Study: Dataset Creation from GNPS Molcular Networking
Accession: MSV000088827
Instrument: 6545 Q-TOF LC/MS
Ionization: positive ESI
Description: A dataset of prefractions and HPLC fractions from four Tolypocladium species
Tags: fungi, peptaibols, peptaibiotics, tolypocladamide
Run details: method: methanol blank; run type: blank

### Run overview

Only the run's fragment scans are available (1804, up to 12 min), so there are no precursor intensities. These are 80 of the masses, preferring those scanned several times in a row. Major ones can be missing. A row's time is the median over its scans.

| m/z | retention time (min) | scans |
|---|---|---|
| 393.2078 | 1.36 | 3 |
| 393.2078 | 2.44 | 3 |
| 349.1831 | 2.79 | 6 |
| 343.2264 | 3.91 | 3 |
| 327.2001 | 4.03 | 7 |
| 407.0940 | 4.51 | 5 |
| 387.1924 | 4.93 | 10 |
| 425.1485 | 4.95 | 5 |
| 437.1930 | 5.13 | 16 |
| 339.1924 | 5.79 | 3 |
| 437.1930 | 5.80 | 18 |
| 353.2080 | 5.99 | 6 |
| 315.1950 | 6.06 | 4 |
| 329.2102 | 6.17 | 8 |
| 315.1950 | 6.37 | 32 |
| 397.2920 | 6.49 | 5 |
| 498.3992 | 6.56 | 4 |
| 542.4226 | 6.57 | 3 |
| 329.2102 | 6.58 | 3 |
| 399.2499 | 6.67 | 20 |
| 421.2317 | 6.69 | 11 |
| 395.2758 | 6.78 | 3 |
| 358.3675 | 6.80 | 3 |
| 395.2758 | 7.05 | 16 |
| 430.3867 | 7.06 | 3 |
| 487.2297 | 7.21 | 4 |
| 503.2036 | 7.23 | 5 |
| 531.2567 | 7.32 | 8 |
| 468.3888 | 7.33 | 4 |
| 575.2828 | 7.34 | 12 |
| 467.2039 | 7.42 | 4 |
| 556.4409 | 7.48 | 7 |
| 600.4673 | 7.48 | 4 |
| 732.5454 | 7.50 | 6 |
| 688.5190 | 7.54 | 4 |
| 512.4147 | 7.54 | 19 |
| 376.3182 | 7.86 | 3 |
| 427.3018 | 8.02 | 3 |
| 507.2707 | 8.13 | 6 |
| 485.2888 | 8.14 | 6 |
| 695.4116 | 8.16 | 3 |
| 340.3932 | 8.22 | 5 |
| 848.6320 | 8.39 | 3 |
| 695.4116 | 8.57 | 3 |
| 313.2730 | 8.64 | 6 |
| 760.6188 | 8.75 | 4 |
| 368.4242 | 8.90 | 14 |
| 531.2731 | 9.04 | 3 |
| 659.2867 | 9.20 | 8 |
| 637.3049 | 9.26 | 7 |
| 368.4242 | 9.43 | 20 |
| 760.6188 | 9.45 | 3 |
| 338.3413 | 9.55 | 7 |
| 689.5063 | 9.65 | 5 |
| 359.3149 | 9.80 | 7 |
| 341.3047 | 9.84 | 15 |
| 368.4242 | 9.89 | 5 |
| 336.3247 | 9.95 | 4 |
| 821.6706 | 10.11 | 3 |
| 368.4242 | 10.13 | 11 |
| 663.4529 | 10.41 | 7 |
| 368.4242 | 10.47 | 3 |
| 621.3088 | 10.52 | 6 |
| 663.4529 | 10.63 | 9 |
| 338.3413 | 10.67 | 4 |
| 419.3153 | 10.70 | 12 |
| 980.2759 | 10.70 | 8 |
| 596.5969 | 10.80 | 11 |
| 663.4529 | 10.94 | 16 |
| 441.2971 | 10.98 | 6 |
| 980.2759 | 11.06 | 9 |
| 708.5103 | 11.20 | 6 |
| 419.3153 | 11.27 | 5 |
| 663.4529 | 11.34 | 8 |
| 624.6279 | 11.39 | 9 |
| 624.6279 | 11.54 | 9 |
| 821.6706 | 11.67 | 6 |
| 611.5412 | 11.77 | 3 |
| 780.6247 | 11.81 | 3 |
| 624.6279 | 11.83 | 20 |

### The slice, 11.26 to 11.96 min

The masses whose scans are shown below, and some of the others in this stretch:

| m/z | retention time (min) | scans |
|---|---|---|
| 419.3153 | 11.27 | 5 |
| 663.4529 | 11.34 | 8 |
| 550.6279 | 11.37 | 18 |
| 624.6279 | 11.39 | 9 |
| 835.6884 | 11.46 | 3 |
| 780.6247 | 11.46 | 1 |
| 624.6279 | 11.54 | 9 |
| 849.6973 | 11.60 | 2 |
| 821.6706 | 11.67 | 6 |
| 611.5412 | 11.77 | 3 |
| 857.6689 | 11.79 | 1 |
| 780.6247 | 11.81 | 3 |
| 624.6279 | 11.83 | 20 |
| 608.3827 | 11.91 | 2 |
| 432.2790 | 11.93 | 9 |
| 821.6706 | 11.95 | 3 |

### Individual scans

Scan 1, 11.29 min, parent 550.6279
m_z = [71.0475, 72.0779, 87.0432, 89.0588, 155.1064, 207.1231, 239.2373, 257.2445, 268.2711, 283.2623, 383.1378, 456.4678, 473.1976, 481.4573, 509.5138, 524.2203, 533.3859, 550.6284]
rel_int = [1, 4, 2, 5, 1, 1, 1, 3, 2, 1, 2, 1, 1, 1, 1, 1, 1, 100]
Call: Tentative composition C38H80N+.

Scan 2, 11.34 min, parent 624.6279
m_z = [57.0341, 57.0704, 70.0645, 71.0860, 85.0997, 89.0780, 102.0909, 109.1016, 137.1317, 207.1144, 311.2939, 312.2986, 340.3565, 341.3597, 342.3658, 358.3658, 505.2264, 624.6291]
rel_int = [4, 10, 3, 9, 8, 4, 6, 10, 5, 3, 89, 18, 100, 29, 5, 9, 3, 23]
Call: Fragments: 340.3565 C22H46NO+, 311.2939 C20H39O2+, 109.1016 C8H13+, 57.0704 C4H9+. Tentatively 2-[2-hydroxyethyl(octadecyl)amino]ethyl octadecanoate, CCCCCCCCCCCCCCCCCCN(CCO)CCOC(=O)CCCCCCCCCCCCCCCCC or a related isomer (C40H81NO3, [M+H]+). Estimated probability 0.52. Likely class: Fatty Acyls.
Chance of each structure for C40H81NO3 [M+H]+:
2-[2-hydroxyethyl(octadecyl)amino]ethyl octadecanoate, CCCCCCCCCCCCCCCCCCN(CCO)CCOC(=O)CCCCCCCCCCCCCCCCC, p=0.40
not listed, p=0.60

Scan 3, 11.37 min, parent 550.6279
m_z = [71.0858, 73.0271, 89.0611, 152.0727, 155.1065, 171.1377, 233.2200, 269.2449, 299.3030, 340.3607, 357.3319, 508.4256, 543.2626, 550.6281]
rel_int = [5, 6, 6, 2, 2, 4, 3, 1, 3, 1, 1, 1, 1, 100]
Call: Tentative composition C38H80N+.

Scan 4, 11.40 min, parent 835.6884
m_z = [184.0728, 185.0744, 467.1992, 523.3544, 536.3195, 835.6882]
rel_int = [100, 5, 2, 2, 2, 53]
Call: Tentative composition C46H96N2O8P+. Estimated probability 0.66.

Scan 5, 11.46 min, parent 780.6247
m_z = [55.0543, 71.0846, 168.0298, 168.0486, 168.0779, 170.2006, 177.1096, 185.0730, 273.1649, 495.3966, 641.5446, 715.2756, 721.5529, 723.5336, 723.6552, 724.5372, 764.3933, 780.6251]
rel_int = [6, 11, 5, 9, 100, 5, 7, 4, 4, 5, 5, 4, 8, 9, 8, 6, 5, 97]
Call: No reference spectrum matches. No confident formula. Low-mass fragments fit 71.0846 C5H11+, 55.0543 C4H7+.

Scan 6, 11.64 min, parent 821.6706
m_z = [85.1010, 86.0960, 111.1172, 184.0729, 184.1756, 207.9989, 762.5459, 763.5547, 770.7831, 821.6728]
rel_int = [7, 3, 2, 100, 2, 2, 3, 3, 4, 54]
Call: Fragments: 184.0729 C5H15NO4P+, 85.1010 C6H13+. Ion C45H94N2O8P+, likely [M+H]+ of C45H93N2O8P; structure open. Estimated probability 0.81. Likely class: Glycerophospholipids.

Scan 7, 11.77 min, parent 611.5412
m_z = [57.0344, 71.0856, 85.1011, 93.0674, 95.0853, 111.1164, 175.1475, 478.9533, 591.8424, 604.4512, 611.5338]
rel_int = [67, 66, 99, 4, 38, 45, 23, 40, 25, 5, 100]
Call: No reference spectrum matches. Ranked ion formulas (unconfirmed): C41H71O3+ 0.55. Top candidate: [M+H]+ of C41H70O3. Assuming C41H71O3+: assigned ions: 111.1164 C8H15+, 85.1011 C6H13+, 71.0856 C5H11+, 57.0344 C3H5O+.

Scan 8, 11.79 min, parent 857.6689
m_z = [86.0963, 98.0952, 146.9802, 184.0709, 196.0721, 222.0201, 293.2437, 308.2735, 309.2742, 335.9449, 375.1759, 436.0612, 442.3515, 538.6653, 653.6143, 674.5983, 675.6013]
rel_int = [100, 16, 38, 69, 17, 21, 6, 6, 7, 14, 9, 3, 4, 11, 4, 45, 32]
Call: Ion C46H95N2NaO8P+, likely [M+Na]+ of C46H95N2O8P; structure open. This ion alone may not settle the call. Estimated probability 0.72.

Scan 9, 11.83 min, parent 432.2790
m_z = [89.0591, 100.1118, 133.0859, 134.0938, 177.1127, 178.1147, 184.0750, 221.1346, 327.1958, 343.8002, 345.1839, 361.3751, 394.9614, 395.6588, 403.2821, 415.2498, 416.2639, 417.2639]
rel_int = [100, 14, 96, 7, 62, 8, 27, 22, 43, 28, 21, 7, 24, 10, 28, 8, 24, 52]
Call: Tentative composition C18H42NO10+. This scan alone may not settle the call. Estimated probability 0.85.

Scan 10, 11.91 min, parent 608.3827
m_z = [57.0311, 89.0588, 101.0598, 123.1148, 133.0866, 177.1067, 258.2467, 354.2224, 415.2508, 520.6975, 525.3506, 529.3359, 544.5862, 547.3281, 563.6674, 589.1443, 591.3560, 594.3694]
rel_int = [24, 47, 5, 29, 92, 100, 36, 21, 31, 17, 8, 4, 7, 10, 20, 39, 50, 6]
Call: Tentative composition C26H58NO14+. This scan alone may not settle the call.

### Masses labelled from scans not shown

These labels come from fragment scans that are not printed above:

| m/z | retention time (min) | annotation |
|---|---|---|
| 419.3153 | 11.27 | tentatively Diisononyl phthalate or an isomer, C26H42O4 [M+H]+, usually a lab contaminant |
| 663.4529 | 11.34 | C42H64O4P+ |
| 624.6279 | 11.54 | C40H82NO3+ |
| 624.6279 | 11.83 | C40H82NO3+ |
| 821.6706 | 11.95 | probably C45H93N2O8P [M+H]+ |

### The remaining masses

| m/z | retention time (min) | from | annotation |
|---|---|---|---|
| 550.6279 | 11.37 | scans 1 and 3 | tentatively C38H80N+ |
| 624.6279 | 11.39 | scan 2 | tentatively 2-[2-hydroxyethyl(octadecyl)amino]ethyl octadecanoate or an isomer, C40H81NO3 [M+H]+, usually a lab contaminant |
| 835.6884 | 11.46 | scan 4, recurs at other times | tentatively C46H96N2O8P+ (perhaps background, or a peak's tail) |
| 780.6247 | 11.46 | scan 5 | no label |
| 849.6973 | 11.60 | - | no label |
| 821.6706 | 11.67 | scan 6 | probably C45H93N2O8P [M+H]+ |
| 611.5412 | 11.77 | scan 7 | no label |
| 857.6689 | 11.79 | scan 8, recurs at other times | probably C46H95N2O8P [M+Na]+ (perhaps background, or a peak's tail) |
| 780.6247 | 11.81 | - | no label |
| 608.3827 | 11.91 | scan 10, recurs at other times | tentatively C26H58NO14+ (perhaps background, or a peak's tail) |
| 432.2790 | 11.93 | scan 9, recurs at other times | tentatively C18H42NO10+ (perhaps background, or a peak's tail) |